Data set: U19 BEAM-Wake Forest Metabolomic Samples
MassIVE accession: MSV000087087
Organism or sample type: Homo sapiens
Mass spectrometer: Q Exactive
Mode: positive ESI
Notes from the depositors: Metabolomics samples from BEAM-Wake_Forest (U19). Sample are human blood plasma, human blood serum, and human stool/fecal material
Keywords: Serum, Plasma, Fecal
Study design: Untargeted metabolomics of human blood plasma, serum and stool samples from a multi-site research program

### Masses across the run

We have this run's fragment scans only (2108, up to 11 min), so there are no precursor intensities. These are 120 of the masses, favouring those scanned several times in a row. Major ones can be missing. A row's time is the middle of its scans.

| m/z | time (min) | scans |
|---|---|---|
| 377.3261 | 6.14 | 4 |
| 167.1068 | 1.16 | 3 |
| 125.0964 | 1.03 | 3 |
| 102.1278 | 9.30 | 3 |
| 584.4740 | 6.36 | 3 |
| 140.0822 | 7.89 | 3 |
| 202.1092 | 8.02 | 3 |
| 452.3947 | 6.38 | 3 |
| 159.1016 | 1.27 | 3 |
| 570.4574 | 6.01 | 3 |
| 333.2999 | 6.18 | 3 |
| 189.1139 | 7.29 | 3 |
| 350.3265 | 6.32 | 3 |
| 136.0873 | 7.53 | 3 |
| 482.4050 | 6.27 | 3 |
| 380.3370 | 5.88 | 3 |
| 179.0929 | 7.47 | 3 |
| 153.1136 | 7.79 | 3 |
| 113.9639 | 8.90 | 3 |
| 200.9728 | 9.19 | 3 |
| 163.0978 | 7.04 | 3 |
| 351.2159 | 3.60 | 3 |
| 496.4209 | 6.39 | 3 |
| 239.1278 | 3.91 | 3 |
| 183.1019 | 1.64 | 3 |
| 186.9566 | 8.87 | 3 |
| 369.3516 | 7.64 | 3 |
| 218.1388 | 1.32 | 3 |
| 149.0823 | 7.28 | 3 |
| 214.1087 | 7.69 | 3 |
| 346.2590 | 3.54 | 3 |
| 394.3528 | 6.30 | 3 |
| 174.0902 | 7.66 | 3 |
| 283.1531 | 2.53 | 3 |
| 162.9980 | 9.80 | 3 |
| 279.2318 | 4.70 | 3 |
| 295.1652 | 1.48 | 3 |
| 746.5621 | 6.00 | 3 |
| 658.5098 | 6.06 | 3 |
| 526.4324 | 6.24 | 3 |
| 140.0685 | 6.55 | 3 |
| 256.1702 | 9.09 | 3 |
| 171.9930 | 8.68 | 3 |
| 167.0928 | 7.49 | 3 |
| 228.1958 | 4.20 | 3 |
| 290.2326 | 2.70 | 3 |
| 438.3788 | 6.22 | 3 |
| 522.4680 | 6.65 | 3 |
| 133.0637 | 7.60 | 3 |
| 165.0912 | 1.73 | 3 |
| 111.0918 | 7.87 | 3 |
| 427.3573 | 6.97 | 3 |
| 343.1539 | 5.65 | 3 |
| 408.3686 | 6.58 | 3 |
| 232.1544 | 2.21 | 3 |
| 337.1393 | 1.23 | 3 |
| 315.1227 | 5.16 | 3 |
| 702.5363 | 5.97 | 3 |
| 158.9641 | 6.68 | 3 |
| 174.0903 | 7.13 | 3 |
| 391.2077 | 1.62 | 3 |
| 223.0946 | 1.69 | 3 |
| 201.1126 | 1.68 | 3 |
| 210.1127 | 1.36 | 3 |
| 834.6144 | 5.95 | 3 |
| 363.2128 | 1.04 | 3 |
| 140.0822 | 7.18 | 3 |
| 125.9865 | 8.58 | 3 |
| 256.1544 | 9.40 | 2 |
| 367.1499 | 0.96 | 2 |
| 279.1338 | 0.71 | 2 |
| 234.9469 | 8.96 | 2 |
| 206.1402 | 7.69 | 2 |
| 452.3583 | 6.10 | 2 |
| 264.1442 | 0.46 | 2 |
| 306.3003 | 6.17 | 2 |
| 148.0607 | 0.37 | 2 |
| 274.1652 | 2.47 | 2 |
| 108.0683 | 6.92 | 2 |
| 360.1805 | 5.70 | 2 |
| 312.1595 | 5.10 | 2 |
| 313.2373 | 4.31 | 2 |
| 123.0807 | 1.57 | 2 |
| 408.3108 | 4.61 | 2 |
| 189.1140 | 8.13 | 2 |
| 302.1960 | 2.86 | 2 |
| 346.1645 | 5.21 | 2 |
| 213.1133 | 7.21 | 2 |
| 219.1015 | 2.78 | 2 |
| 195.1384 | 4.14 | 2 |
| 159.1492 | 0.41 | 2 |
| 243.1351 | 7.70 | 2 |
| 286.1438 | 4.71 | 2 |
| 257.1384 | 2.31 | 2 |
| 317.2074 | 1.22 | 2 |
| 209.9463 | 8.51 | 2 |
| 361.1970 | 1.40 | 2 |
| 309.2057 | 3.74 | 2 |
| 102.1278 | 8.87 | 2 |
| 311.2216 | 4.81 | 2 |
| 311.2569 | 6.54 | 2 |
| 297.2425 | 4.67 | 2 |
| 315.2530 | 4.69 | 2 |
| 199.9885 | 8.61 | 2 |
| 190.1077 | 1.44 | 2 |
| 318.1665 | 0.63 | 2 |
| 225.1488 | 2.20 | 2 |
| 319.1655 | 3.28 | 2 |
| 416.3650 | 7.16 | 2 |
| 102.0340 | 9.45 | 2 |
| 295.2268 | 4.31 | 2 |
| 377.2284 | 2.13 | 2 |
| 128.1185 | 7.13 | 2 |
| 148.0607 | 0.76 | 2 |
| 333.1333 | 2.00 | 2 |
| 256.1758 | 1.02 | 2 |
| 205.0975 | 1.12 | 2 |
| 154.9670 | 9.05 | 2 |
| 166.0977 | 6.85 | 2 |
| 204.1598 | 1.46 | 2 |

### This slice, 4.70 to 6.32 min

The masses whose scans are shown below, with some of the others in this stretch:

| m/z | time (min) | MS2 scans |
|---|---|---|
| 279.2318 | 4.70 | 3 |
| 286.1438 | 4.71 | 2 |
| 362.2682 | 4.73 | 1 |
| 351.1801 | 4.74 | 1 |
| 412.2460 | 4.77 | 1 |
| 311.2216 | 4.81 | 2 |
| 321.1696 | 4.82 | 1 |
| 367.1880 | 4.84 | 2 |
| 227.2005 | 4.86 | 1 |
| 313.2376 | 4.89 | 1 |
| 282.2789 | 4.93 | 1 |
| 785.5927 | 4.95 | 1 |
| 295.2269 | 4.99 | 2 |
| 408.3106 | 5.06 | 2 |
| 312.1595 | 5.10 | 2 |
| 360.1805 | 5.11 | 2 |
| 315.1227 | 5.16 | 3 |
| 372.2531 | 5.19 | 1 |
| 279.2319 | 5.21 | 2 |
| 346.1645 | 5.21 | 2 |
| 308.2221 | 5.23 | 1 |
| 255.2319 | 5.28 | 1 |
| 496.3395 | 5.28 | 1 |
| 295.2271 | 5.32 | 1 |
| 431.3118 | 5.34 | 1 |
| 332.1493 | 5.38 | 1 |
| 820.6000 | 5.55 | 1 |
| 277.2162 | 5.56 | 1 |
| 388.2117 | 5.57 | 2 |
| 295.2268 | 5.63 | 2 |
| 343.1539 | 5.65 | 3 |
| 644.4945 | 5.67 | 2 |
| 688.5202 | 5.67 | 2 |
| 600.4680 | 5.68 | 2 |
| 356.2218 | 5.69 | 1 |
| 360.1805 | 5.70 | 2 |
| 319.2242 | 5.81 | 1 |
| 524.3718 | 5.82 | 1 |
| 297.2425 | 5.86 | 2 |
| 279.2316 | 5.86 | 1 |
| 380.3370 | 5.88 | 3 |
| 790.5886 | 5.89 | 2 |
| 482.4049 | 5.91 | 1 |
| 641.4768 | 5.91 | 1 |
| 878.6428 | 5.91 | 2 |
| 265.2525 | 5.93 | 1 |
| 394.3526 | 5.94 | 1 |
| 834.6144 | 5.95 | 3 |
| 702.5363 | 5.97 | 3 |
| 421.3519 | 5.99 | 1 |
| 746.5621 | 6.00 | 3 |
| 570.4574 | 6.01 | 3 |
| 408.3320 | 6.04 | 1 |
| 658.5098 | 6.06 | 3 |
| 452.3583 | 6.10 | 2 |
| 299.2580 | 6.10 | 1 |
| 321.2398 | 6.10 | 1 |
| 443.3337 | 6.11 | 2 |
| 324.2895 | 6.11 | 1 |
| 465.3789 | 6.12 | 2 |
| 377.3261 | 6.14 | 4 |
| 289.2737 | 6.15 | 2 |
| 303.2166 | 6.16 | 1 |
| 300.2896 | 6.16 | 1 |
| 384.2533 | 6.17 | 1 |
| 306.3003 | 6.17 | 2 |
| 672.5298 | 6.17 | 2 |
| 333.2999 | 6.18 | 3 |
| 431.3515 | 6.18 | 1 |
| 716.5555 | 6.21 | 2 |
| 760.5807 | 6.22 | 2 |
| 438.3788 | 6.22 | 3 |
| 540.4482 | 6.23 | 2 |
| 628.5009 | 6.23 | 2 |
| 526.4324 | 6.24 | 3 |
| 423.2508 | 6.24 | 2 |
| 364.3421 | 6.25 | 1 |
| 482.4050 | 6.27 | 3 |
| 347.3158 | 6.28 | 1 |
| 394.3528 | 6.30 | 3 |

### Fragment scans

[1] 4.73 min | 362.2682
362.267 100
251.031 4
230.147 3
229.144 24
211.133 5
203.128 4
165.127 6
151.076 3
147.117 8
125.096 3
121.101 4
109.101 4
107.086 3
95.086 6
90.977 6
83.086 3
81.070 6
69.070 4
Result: Small ions: 165.127 C11H17O+, 151.076 C9H11O2+, 147.117 C11H15+, 125.096 C8H13O+, 121.101 C9H13+, 109.101 C8H13+, 107.086 C8H11+, 95.086 C7H11+, 83.086 C6H11+, 81.070 C6H9+, 69.070 C5H9+. No formula scored well. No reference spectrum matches.

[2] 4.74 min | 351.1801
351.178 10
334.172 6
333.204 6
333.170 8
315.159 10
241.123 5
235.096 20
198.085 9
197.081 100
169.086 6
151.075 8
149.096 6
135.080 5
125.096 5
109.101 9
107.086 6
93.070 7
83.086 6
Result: Ion C19H27O6+, likely [M+H]+ of C19H26O6; structure open. Estimated probability 0.79.
Annotated peaks: m/z 351.178 C19H27O6+ (precursor); m/z 333.170 C19H25O5+ loss of H2O; m/z 315.159 C19H23O4+ loss of 2 H2O; m/z 241.123 C16H17O2+; m/z 235.096 C13H15O4+ loss of C6H12O2; m/z 197.081 C10H13O4+ loss of C9H14O2; m/z 169.086 C9H13O3+ loss of C10H14O3; m/z 151.075 C9H11O2+; m/z 149.096 C10H13O+; m/z 135.080 C9H11O+; m/z 125.096 C8H13O+; m/z 109.101 C8H13+; m/z 107.086 C8H11+; m/z 93.070 C7H9+; m/z 83.086 C6H11+

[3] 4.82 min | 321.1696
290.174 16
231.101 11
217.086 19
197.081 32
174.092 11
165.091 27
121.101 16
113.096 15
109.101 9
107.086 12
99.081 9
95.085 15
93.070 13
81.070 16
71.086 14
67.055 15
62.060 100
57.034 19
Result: Ion formula probably C18H25O5+. Estimated probability 0.69.
Annotated peaks: m/z 231.101 C14H15O3+ loss of C4H10O2; m/z 217.086 C13H13O3+ loss of C5H12O2; m/z 197.081 C10H13O4+ loss of C8H12O; m/z 165.091 C10H13O2+ loss of C8H12O3; m/z 121.101 C9H13+; m/z 113.096 C7H13O+; m/z 109.101 C8H13+; m/z 107.086 C8H11+; m/z 99.081 C6H11O+; m/z 95.085 C7H11+; m/z 93.070 C7H9+; m/z 81.070 C6H9+; m/z 71.086 C5H11+; m/z 67.055 C5H7+; m/z 57.034 C3H5O+

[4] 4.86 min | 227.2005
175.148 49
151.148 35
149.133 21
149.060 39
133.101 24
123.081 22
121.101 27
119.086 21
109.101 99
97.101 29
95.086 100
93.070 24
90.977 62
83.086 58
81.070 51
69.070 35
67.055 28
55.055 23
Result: Ion C14H27O2+, likely [M+H]+ of C14H26O2; structure open. Estimated probability 0.94.
Annotated peaks: m/z 175.148 C13H19+; m/z 151.148 C11H19+ loss of C3H8O2; m/z 149.133 C11H17+; m/z 123.081 C8H11O+; m/z 121.101 C9H13+; m/z 119.086 C9H11+; m/z 109.101 C8H13+ loss of C6H14O2; m/z 97.101 C7H13+ loss of C7H14O2; m/z 95.086 C7H11+ loss of C7H16O2; m/z 93.070 C7H9+; m/z 83.086 C6H11+ loss of C8H16O2; m/z 81.070 C6H9+ loss of C8H18O2; m/z 69.070 C5H9+ loss of C9H18O2; m/z 67.055 C5H7+ loss of C9H20O2; m/z 55.055 C4H7+ loss of C10H20O2

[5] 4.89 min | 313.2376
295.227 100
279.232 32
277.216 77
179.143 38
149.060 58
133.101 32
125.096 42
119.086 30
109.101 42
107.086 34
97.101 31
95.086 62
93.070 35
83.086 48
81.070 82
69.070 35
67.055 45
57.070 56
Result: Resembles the [M+H-H2O]+ spectrum of FA 18:2;O (m/z 279.2319); the precursor differs by +H2O2. That gives C18H33O4+. Treat the relationship as a lead only.
Annotated peaks: m/z 295.227 C18H31O3+ loss of H2O; m/z 277.216 C18H29O2+ loss of 2 H2O; m/z 133.101 C10H13+; m/z 119.086 C9H11+; m/z 109.101 C8H13+; m/z 107.086 C8H11+; m/z 97.101 C7H13+; m/z 95.086 C7H11+; m/z 93.070 C7H9+; m/z 83.086 C6H11+; m/z 81.070 C6H9+; m/z 69.070 C5H9+; m/z 67.055 C5H7+; m/z 57.070 C4H9+

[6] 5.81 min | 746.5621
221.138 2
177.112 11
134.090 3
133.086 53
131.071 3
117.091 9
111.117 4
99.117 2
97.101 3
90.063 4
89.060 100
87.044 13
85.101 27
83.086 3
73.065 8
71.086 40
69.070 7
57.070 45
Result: Ion C37H80NO13+, likely [M+NH4]+ of C37H76O13; structure open. Estimated probability 0.98. Class: Organooxygen compounds.
Annotated peaks: m/z 177.112 C8H17O4+; m/z 133.086 C6H13O3+; m/z 117.091 C6H13O2+; m/z 89.060 C4H9O2+; m/z 87.044 C4H7O2+; m/z 85.101 C6H13+; m/z 73.065 C4H9O+; m/z 71.086 C5H11+; m/z 69.070 C5H9+; m/z 57.070 C4H9+

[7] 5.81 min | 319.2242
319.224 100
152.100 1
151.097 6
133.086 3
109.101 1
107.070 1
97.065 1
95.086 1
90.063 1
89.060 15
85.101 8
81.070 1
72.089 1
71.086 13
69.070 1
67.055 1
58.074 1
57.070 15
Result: The ion is C18H32NaO3+. Another ion of the same compound would help confirm this. Estimated probability 0.96.
Annotated peaks: m/z 319.224 C18H32NaO3+ (precursor); m/z 109.101 C8H13+; m/z 107.070 C4H11O3+; m/z 97.065 C6H9O+; m/z 85.101 C6H13+; m/z 81.070 C6H9+; m/z 71.086 C5H11+; m/z 69.070 C5H9+; m/z 57.070 C4H9+

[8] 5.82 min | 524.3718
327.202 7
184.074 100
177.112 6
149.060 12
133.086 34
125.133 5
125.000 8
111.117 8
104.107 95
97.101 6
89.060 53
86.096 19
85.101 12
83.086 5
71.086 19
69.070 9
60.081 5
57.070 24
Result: Level 3: LPC 18:0 | C26H54NO7P | [M+H]+. The spectrum gives chain length, not branching or attachment site.
Annotated peaks: m/z 184.074 C5H15NO4P+; m/z 149.060 C9H9O2+; m/z 125.133 C9H17+; m/z 125.000 C2H6O4P+; m/z 111.117 C8H15+; m/z 104.107 C5H14NO+; m/z 97.101 C7H13+; m/z 86.096 C5H12N+; m/z 85.101 C6H13+; m/z 83.086 C6H11+; m/z 71.086 C5H11+; m/z 69.070 C5H9+; m/z 60.081 C3H10N+; m/z 57.070 C4H9+

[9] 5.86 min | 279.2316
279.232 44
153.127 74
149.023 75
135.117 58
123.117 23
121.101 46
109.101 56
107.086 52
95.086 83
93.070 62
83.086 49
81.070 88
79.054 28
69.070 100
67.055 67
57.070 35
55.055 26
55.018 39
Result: The ion is C18H31O2+. Estimated probability 1.00. Class: Fatty Acyls. Possibly formed in the source.
Annotated peaks: m/z 279.232 C18H31O2+ (precursor); m/z 153.127 C10H17O+ loss of C8H14O; m/z 135.117 C10H15+ loss of C8H16O2; m/z 123.117 C9H15+ loss of C9H16O2; m/z 121.101 C9H13+ loss of C9H18O2; m/z 109.101 C8H13+ loss of C10H18O2; m/z 107.086 C8H11+ loss of C10H20O2; m/z 95.086 C7H11+ loss of C11H20O2; m/z 93.070 C7H9+ loss of C11H22O2; m/z 83.086 C6H11+ loss of C12H20O2; m/z 81.070 C6H9+ loss of C12H22O2; m/z 79.054 C6H7+; m/z 69.070 C5H9+; m/z 67.055 C5H7+; m/z 57.070 C4H9+; m/z 55.055 C4H7+; m/z 55.018 C3H3O+

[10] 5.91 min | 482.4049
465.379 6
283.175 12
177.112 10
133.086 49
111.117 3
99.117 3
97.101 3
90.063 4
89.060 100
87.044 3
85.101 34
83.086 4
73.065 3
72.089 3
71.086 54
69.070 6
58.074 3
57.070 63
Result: Ion C25H56NO7+, likely [M+NH4]+ of C25H52O7; structure open. Estimated probability 1.00. Class: Organooxygen compounds.
Annotated peaks: m/z 465.379 C25H53O7+ loss of NH3; m/z 283.175 C12H27O7+ loss of C13H29N; m/z 85.101 C6H13+; m/z 71.086 C5H11+; m/z 69.070 C5H9+; m/z 57.070 C4H9+

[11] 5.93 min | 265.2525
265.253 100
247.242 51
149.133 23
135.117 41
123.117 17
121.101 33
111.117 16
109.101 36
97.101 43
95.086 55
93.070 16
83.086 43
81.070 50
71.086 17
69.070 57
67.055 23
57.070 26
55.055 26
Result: The ion is C18H33O+. Estimated probability 1.00. Class: Fatty Acyls.
Annotated peaks: m/z 265.253 C18H33O+ (precursor); m/z 247.242 C18H31+ loss of H2O; m/z 149.133 C11H17+ loss of C7H16O; m/z 135.117 C10H15+ loss of C8H18O; m/z 123.117 C9H15+ loss of C9H18O; m/z 121.101 C9H13+ loss of C9H20O; m/z 111.117 C8H15+ loss of C10H18O; m/z 109.101 C8H13+ loss of C10H20O; m/z 97.101 C7H13+ loss of C11H20O; m/z 95.086 C7H11+ loss of C11H22O; m/z 93.070 C7H9+ loss of C11H24O; m/z 83.086 C6H11+ loss of C12H22O; m/z 81.070 C6H9+ loss of C12H24O; m/z 71.086 C5H11+ loss of C13H22O; m/z 69.070 C5H9+ loss of C13H24O; m/z 67.055 C5H7+ loss of C13H26O; m/z 57.070 C4H9+; m/z 55.055 C4H7+

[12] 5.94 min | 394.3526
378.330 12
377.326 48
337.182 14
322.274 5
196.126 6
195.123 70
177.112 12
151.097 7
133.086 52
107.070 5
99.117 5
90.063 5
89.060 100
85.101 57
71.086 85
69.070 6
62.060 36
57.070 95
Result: The ion is C21H48NO5+. Estimated probability 0.99. Class: Organooxygen compounds.
Annotated peaks: m/z 377.326 C21H45O5+ loss of NH3; m/z 195.123 C8H19O5+ loss of C13H29N; m/z 151.097 C6H15O4+; m/z 107.070 C4H11O3+; m/z 99.117 C7H15+; m/z 85.101 C6H13+; m/z 71.086 C5H11+; m/z 69.070 C5H9+; m/z 57.070 C4H9+

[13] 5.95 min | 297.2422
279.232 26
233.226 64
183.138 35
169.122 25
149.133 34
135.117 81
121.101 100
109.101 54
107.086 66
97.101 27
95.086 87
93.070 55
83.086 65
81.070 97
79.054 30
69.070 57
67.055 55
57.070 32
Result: The ion is C18H33O3+. Estimated probability 1.00.
Annotated peaks: m/z 279.232 C18H31O2+ loss of H2O; m/z 233.226 C17H29+ loss of CH2O2 + H2O; m/z 183.138 C11H19O2+ loss of C7H14O; m/z 169.122 C10H17O2+ loss of C8H16O; m/z 149.133 C11H17+ loss of C7H16O3; m/z 135.117 C10H15+ loss of C8H18O3; m/z 121.101 C9H13+ loss of C9H20O3; m/z 109.101 C8H13+ loss of C10H20O3; m/z 107.086 C8H11+ loss of C10H22O3; m/z 97.101 C7H13+; m/z 95.086 C7H11+; m/z 93.070 C7H9+; m/z 83.086 C6H11+; m/z 81.070 C6H9+; m/z 79.054 C6H7+; m/z 69.070 C5H9+; m/z 67.055 C5H7+; m/z 57.070 C4H9+

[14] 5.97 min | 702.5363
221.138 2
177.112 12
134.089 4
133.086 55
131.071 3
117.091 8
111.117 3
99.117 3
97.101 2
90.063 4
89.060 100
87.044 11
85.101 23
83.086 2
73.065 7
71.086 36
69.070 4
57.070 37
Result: Ion C35H76NO12+, likely [M+NH4]+ of C35H72O12; structure open. Estimated probability 0.96. Class: Organooxygen compounds.
Annotated peaks: m/z 177.112 C8H17O4+; m/z 133.086 C6H13O3+; m/z 117.091 C6H13O2+; m/z 89.060 C4H9O2+; m/z 87.044 C4H7O2+; m/z 85.101 C6H13+; m/z 73.065 C4H9O+; m/z 71.086 C5H11+; m/z 57.070 C4H9+

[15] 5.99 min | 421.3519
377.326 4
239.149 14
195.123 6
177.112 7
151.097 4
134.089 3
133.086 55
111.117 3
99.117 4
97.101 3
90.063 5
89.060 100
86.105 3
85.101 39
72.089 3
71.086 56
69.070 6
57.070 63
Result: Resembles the [M+H]+ spectrum of Laureth-5 (CCCCCCCCCCCCOCCOCCOCCOCCOCCO, m/z 407.3367); the precursor differs by +CH2. Likely C23H48O6, observed as [M+H]+. Probably one more CH2 (methylated form or homolog); the site is not known. Treat the relationship as a lead only.
Annotated peaks: m/z 239.149 C10H23O6+ loss of C13H26; m/z 195.123 C8H19O5+; m/z 151.097 C6H15O4+; m/z 111.117 C8H15+; m/z 99.117 C7H15+; m/z 97.101 C7H13+; m/z 85.101 C6H13+; m/z 71.086 C5H11+; m/z 69.070 C5H9+; m/z 57.070 C4H9+

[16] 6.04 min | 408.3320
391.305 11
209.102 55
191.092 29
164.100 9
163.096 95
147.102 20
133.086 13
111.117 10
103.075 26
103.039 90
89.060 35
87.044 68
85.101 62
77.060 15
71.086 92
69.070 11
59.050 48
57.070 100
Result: Ion C21H46NO6+, likely [M+NH4]+ of C21H42O6; structure open. Estimated probability 0.99. Class: Carboxylic acids and derivatives.
Annotated peaks: m/z 391.305 C21H43O6+ loss of NH3; m/z 209.102 C8H17O6+ loss of C13H29N; m/z 191.092 C8H15O5+; m/z 163.096 C7H15O4+; m/z 147.102 C7H15O3+; m/z 111.117 C8H15+; m/z 103.075 C5H11O2+; m/z 103.039 C4H7O3+; m/z 87.044 C4H7O2+; m/z 85.101 C6H13+; m/z 77.060 C3H9O2+; m/z 71.086 C5H11+; m/z 69.070 C5H9+; m/z 59.050 C3H7O+; m/z 57.070 C4H9+

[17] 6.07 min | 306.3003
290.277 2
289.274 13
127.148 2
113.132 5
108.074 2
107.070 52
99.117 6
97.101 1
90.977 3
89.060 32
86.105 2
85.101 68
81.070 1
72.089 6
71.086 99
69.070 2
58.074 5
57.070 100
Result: Ion C17H40NO3+, likely [M+NH4]+ of C17H36O3; structure open. Estimated probability 0.98. Class: Organooxygen compounds.
Structure candidates for C17H36O3 [M+NH4]+, most likely first: 2-(2-tridecoxyethoxy)ethanol, CCCCCCCCCCCCCOCCOCCO (0.16); none of these (0.84)
Annotated peaks: m/z 289.274 C17H37O3+ loss of NH3; m/z 113.132 C8H17+; m/z 107.070 C4H11O3+ loss of C13H29N; m/z 99.117 C7H15+; m/z 85.101 C6H13+; m/z 71.086 C5H11+; m/z 57.070 C4H9+

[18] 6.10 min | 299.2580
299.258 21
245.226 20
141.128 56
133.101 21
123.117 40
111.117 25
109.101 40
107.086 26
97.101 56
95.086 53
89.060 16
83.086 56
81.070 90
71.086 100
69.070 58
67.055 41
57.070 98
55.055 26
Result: The ion is C18H35O3+. Estimated probability 1.00. Class: Fatty Acyls.
Annotated peaks: m/z 299.258 C18H35O3+ (precursor); m/z 245.226 C18H29+ loss of 3 H2O; m/z 141.128 C9H17O+ loss of C9H18O2; m/z 133.101 C10H13+; m/z 123.117 C9H15+ loss of C9H20O3; m/z 111.117 C8H15+ loss of C10H20O3; m/z 109.101 C8H13+ loss of C10H22O3; m/z 107.086 C8H11+; m/z 97.101 C7H13+; m/z 95.086 C7H11+; m/z 83.086 C6H11+; m/z 81.070 C6H9+; m/z 71.086 C5H11+; m/z 69.070 C5H9+; m/z 67.055 C5H7+; m/z 57.070 C4H9+; m/z 55.055 C4H7+

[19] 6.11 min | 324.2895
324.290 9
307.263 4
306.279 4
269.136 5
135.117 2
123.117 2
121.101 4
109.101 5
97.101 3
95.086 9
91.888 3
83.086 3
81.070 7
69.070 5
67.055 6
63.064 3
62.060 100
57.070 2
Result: Lipid NAE 18:2 (C20H37NO2, [M+H]+); chains and positions are not fixed. Estimated probability 0.97.
Annotated peaks: m/z 324.290 C20H38NO2+ (precursor); m/z 307.263 C20H35O2+ loss of NH3; m/z 109.101 C8H13+; m/z 95.086 C7H11+; m/z 81.070 C6H9+; m/z 69.070 C5H9+; m/z 67.055 C5H7+; m/z 62.060 C2H8NO+

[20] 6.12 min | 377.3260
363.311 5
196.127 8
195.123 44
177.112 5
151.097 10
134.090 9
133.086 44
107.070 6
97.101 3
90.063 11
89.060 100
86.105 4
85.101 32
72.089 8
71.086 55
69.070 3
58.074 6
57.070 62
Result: The ion is C21H45O5+. Estimated probability 1.00.
Annotated peaks: m/z 363.311 C20H43O5+ loss of CH2; m/z 195.123 C8H19O5+ loss of C13H26; m/z 151.097 C6H15O4+; m/z 107.070 C4H11O3+; m/z 85.101 C6H13+; m/z 71.086 C5H11+; m/z 57.070 C4H9+

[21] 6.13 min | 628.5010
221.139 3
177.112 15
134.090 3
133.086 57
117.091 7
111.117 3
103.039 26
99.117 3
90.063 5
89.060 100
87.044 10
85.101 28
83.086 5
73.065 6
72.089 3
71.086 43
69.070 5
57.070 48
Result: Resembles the [M+NH4]+ spectrum of Polidocanol (CCCCCCCCCCCCOCCOCCOCCOCCOCCOCCOCCOCCOCCO, m/z 600.4681); the precursor differs by +C2H4. So [M+NH4]+ of C32H66O10. Most simply C2H4 more (chain two carbons longer, or two methyls), position undetermined. The scaffold is a hypothesis.
Annotated peaks: m/z 221.139 C10H21O5+; m/z 177.112 C8H17O4+; m/z 133.086 C6H13O3+; m/z 117.091 C6H13O2+; m/z 111.117 C8H15+; m/z 99.117 C7H15+; m/z 89.060 C4H9O2+; m/z 87.044 C4H7O2+; m/z 85.101 C6H13+; m/z 83.086 C6H11+; m/z 73.065 C4H9O+; m/z 71.086 C5H11+; m/z 69.070 C5H9+; m/z 57.070 C4H9+

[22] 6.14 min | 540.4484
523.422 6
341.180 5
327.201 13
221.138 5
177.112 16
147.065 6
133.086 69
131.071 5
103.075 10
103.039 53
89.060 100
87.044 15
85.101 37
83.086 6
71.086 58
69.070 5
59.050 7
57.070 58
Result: Ion C28H62NO8+, likely [M+NH4]+ of C28H58O8; structure open. Estimated probability 0.99.
Structure candidates for C28H58O8 [M+NH4]+, most likely first: CCCCCCCCCCCCCCOCCOCCOCCOCCOCCOCCOCCO (0.48); none of these (0.52)
Annotated peaks: m/z 523.422 C28H59O8+ loss of NH3; m/z 327.201 C14H31O8+; m/z 147.065 C6H11O4+; m/z 131.071 C6H11O3+; m/z 103.075 C5H11O2+; m/z 103.039 C4H7O3+; m/z 87.044 C4H7O2+; m/z 85.101 C6H13+; m/z 83.086 C6H11+; m/z 71.086 C5H11+; m/z 69.070 C5H9+; m/z 59.050 C3H7O+; m/z 57.070 C4H9+

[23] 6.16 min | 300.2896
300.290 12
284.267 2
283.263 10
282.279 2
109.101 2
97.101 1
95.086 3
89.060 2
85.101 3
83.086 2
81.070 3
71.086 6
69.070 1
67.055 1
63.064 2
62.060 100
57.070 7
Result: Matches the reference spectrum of Palmitoylethanolamide. Formula C18H37NO2, ion [M+H]+, structure CCCCCCCCCCCCCCCC(=O)NCCO. Chain isomers are possible.
Annotated peaks: m/z 300.290 C18H38NO2+ (precursor); m/z 283.263 C18H35O2+ loss of NH3; m/z 282.279 C18H36NO+ loss of H2O; m/z 109.101 C8H13+; m/z 97.101 C7H13+; m/z 95.086 C7H11+; m/z 85.101 C6H13+; m/z 83.086 C6H11+; m/z 81.070 C6H9+; m/z 71.086 C5H11+; m/z 69.070 C5H9+; m/z 67.055 C5H7+; m/z 62.060 C2H8NO+; m/z 57.070 C4H9+

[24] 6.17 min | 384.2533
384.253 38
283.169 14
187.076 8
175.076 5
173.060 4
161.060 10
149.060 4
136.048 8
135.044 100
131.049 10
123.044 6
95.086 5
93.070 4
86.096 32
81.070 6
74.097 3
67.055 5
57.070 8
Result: [M+H]+ of guineensine (C24H33NO3); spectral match. c1c(C=CCCCCCCC=CC=CC(=O)NCC(C)C)ccc2c1OCO2 Chain isomers are possible.
Annotated peaks: m/z 384.253 C24H34NO3+ (precursor); m/z 283.169 C19H23O2+ loss of C5H11NO; m/z 187.076 C12H11O2+ loss of C12H23NO; m/z 175.076 C11H11O2+; m/z 173.060 C11H9O2+; m/z 161.060 C10H9O2+; m/z 149.060 C9H9O2+; m/z 135.044 C8H7O2+; m/z 131.049 C9H7O+; m/z 123.044 C7H7O2+; m/z 95.086 C7H11+; m/z 86.096 C5H12N+; m/z 81.070 C6H9+; m/z 74.097 C4H12N+; m/z 67.055 C5H7+; m/z 57.070 C4H9+

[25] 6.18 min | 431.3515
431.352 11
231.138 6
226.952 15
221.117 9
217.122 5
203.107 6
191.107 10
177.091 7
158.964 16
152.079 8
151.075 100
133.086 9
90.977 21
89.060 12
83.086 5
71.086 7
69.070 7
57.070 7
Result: The ion is C28H47O3+. Estimated probability 0.97. Class: Prenol lipids.
Annotated peaks: m/z 431.352 C28H47O3+ (precursor); m/z 231.138 C15H19O2+; m/z 221.117 C13H17O3+; m/z 217.122 C14H17O2+; m/z 203.107 C13H15O2+; m/z 191.107 C12H15O2+; m/z 177.091 C11H13O2+; m/z 151.075 C9H11O2+; m/z 83.086 C6H11+; m/z 71.086 C5H11+; m/z 69.070 C5H9+; m/z 57.070 C4H9+

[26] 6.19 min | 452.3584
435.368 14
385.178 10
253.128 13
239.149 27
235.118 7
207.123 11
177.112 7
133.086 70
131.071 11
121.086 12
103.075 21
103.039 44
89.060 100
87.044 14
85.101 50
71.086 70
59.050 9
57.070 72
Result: Ion C23H50NO7+, likely [M+NH4]+ of C23H46O7; structure open. Estimated probability 0.96. Class: Carboxylic acids and derivatives.
Annotated peaks: m/z 253.128 C10H21O7+ loss of C13H29N; m/z 239.149 C10H23O6+; m/z 235.118 C10H19O6+; m/z 207.123 C9H19O5+; m/z 177.112 C8H17O4+; m/z 133.086 C6H13O3+; m/z 131.071 C6H11O3+; m/z 121.086 C5H13O3+; m/z 103.075 C5H11O2+; m/z 103.039 C4H7O3+; m/z 89.060 C4H9O2+; m/z 87.044 C4H7O2+; m/z 85.101 C6H13+; m/z 71.086 C5H11+; m/z 59.050 C3H7O+; m/z 57.070 C4H9+

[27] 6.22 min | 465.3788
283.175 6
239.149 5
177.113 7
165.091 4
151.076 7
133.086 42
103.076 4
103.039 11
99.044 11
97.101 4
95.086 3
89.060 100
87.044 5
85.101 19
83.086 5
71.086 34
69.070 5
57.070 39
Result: Ion C25H53O7+, likely [M+H]+ of C25H52O7; structure open. Estimated probability 0.95. Class: Organooxygen compounds.
Annotated peaks: m/z 283.175 C12H27O7+ loss of C13H26; m/z 239.149 C10H23O6+; m/z 165.091 C10H13O2+; m/z 151.076 C9H11O2+; m/z 103.039 C4H7O3+; m/z 99.044 C5H7O2+; m/z 87.044 C4H7O2+; m/z 85.101 C6H13+; m/z 83.086 C6H11+; m/z 71.086 C5H11+; m/z 69.070 C5H9+; m/z 57.070 C4H9+

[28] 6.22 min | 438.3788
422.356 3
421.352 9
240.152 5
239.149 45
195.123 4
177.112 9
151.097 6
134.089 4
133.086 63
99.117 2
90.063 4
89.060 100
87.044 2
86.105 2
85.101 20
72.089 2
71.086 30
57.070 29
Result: Ion C23H52NO6+, likely [M+NH4]+ of C23H48O6; structure open. Estimated probability 0.90.
Annotated peaks: m/z 421.352 C23H49O6+ loss of NH3; m/z 239.149 C10H23O6+ loss of C13H29N; m/z 151.097 C6H15O4+; m/z 85.101 C6H13+; m/z 71.086 C5H11+; m/z 57.070 C4H9+

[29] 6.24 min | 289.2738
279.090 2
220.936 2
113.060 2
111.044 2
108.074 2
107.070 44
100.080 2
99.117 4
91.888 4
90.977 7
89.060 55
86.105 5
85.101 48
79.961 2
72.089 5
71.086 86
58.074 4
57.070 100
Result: Appears at about the same time as scan 17, and the two masses fit one molecule, C17H36O3, as [M+NH4]+ there and [M+H]+ here. That would make the ion C17H37O3+.
Structure candidates for C17H36O3 [M+H]+, most likely first: 2-(2-tridecoxyethoxy)ethanol, CCCCCCCCCCCCCOCCOCCO (0.27); none of these (0.73)
Annotated peaks: m/z 107.070 C4H11O3+ loss of C13H26; m/z 99.117 C7H15+ loss of C10H22O3; m/z 85.101 C6H13+; m/z 71.086 C5H11+; m/z 57.070 C4H9+

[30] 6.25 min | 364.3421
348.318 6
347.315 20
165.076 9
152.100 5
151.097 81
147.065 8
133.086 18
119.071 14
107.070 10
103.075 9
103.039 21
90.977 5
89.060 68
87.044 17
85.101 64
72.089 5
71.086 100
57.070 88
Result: Ion C20H46NO4+, likely [M+NH4]+ of C20H42O4; structure open. Estimated probability 0.99.
Structure candidates for C20H42O4 [M+NH4]+, most likely first: 2-[2-(2-tetradecoxyethoxy)ethoxy]ethanol, CCCCCCCCCCCCCCOCCOCCOCCO (0.44); none of these (0.56)
Annotated peaks: m/z 347.315 C20H43O4+ loss of NH3; m/z 151.097 C6H15O4+; m/z 119.071 C5H11O3+; m/z 107.070 C4H11O3+; m/z 103.075 C5H11O2+; m/z 103.039 C4H7O3+; m/z 87.044 C4H7O2+; m/z 85.101 C6H13+; m/z 71.086 C5H11+; m/z 57.070 C4H9+

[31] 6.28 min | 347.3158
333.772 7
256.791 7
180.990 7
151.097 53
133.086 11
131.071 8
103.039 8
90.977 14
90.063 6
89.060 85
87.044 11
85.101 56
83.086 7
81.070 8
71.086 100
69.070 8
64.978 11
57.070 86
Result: Appears at about the same time as scan 30, and the two masses fit one molecule, C20H42O4, as [M+NH4]+ there and [M+H]+ here. [M+H]+ of C20H42O4; a weak lead is 2-[2-(2-tetradecoxyethoxy)ethoxy]ethanol, CCCCCCCCCCCCCCOCCOCCOCCO or something close to it. Estimated probability 0.68. Class: Organooxygen compounds.
Annotated peaks: m/z 151.097 C6H15O4+ loss of C14H28; m/z 131.071 C6H11O3+; m/z 103.039 C4H7O3+; m/z 87.044 C4H7O2+; m/z 85.101 C6H13+; m/z 83.086 C6H11+; m/z 81.070 C6H9+; m/z 71.086 C5H11+; m/z 69.070 C5H9+; m/z 57.070 C4H9+

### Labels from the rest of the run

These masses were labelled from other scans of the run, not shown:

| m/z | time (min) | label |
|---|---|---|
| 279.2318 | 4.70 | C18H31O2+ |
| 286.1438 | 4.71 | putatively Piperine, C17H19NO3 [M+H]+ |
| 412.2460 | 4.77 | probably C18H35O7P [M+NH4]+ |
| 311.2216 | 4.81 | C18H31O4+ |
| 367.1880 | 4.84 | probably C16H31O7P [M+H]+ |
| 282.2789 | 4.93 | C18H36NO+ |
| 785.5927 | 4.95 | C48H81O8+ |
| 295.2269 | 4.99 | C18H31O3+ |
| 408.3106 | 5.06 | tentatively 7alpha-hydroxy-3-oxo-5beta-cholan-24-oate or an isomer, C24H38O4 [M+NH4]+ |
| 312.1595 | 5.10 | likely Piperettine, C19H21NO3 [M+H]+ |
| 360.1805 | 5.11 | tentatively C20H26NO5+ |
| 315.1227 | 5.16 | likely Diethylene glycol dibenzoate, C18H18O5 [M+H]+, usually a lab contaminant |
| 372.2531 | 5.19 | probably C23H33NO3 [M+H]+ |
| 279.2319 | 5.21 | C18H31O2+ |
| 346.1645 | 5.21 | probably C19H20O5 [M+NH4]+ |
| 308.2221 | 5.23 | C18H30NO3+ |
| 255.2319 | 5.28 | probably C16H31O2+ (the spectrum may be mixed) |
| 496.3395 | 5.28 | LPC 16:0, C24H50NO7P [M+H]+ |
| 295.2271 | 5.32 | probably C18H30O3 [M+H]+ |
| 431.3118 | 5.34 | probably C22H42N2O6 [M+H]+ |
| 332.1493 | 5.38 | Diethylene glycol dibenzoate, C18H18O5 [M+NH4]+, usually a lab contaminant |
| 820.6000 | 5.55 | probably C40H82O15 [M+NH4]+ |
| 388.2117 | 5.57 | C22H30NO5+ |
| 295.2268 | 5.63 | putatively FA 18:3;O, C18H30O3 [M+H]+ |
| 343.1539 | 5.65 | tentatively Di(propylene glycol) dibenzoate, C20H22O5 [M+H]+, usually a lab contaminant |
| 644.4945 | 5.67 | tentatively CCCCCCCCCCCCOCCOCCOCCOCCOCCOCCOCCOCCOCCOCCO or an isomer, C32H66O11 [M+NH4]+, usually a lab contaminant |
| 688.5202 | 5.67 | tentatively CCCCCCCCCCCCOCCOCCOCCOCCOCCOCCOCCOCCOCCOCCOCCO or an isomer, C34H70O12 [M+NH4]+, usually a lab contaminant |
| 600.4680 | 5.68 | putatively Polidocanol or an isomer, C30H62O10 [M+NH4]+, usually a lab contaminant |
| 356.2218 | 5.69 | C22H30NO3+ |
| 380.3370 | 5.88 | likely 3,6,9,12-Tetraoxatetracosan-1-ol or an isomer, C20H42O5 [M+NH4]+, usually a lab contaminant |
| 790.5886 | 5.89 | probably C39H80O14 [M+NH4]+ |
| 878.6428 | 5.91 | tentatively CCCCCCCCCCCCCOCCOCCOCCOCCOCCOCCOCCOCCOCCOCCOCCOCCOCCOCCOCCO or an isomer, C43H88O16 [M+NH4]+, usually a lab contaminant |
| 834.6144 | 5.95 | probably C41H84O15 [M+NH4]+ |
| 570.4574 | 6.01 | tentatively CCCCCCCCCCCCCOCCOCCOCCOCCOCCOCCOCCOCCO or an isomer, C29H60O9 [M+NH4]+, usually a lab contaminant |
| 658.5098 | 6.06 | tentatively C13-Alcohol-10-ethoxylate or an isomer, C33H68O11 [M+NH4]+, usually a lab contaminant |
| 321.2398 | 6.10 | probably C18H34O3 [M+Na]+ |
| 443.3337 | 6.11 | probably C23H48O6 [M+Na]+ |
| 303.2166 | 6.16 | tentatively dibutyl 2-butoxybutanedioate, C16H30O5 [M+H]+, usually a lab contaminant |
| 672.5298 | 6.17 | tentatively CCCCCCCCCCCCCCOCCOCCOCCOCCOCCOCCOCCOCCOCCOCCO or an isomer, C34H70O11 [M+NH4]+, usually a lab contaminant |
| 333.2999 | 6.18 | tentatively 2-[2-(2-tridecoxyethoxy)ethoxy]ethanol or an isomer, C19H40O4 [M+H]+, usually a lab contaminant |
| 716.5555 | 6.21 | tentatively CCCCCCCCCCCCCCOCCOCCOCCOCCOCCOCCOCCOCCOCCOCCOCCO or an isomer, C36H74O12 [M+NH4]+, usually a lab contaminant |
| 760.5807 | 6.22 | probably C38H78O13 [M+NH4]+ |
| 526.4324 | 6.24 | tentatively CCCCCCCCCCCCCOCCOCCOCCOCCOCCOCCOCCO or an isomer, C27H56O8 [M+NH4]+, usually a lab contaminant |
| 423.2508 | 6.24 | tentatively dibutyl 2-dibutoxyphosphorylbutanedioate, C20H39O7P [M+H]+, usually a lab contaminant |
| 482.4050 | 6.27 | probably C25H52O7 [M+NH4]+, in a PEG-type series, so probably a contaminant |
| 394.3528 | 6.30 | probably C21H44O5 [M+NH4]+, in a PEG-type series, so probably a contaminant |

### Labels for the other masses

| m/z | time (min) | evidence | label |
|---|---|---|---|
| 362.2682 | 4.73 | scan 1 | unlabelled |
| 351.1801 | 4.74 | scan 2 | probably C19H26O6 [M+H]+ |
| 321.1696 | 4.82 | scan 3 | tentatively C18H25O5+ |
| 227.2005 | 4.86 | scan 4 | probably C14H26O2 [M+H]+ |
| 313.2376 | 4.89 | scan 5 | C18H33O4+ |
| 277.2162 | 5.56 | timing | probably [M+H-H2O]+ of the molecule that gives 295.2268 (putatively FA 18:3;O) |
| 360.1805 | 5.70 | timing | probably [M+NH4]+ of the molecule that gives 343.1539 (tentatively Di(propylene glycol) dibenzoate), usually a lab contaminant |
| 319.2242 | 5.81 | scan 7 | probably C18H32NaO3+ |
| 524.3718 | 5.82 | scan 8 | LPC 18:0, C26H54NO7P [M+H]+ |
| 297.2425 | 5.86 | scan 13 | C18H33O3+ |
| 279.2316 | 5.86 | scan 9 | C18H31O2+ |
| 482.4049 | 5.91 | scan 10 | probably C25H52O7 [M+NH4]+, in a PEG-type series, so probably a contaminant |
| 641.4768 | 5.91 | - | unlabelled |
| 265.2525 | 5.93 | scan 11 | C18H33O+ |
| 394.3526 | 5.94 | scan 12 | C21H48NO5+, in a PEG-type series, so probably a contaminant |
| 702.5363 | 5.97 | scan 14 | probably C35H72O12 [M+NH4]+ |
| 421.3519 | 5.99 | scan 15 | probably C23H48O6 [M+H]+, in a PEG-type series, so probably a contaminant |
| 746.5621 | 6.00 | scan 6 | probably C37H76O13 [M+NH4]+ |
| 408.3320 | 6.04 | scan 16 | probably C21H42O6 [M+NH4]+ |
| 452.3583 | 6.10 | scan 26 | probably C23H46O7 [M+NH4]+ |
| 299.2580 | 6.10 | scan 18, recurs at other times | C18H35O3+ (perhaps background, or a peak's tail) |
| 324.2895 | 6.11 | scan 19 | NAE 18:2, C20H37NO2 [M+H]+ |
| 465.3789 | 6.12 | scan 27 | probably C25H52O7 [M+H]+, in a PEG-type series, so probably a contaminant |
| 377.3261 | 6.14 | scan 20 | C21H45O5+, in a PEG-type series, so probably a contaminant |
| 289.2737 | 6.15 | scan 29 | probably C17H36O3 [M+H]+, in a PEG-type series, so probably a contaminant |
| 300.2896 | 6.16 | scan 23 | putatively Palmitoylethanolamide or an isomer, C18H37NO2 [M+H]+ |
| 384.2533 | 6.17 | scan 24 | putatively guineensine or an isomer, C24H33NO3 [M+H]+ |
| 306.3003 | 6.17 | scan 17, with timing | probably [M+NH4]+ of the molecule that gives 289.2737 (C17H36O3), in a PEG-type series, so probably a contaminant |
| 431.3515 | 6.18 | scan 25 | C28H47O3+ |
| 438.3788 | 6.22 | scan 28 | probably C23H48O6 [M+NH4]+, in a PEG-type series, so probably a contaminant |
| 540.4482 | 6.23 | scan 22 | probably C28H58O8 [M+NH4]+, in a PEG-type series, so probably a contaminant |
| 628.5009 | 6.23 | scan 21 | probably C32H66O10 [M+NH4]+, in a PEG-type series, so probably a contaminant |
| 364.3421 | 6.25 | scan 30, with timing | probably [M+NH4]+ of the molecule that gives 347.3158 (tentatively 2-[2-(2-tetradecoxyethoxy)ethoxy]ethanol or an isomer), usually a lab contaminant |
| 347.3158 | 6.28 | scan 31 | tentatively 2-[2-(2-tetradecoxyethoxy)ethoxy]ethanol or an isomer, C20H42O4 [M+H]+, usually a lab contaminant |

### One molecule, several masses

- At 5.63 min, 2 masses probably come from one molecule, putatively FA 18:3;O (C18H30O3): 295.2268 [M+H]+ and 277.2162 [M+H-H2O]+.
- At 5.65 min, 2 masses probably come from one molecule, tentatively Di(propylene glycol) dibenzoate (C20H22O5), usually a lab contaminant: 343.1539 [M+H]+ and 360.1805 [M+NH4]+.
- At 6.15 min, 2 masses probably come from one molecule, C17H36O3, in a PEG-type series, so probably a contaminant: 289.2737 [M+H]+ and 306.3003 [M+NH4]+.
- At 6.28 min, 2 masses probably come from one molecule, tentatively 2-[2-(2-tetradecoxyethoxy)ethoxy]ethanol or an isomer (C20H42O4), usually a lab contaminant: 347.3158 [M+H]+ and 364.3421 [M+NH4]+.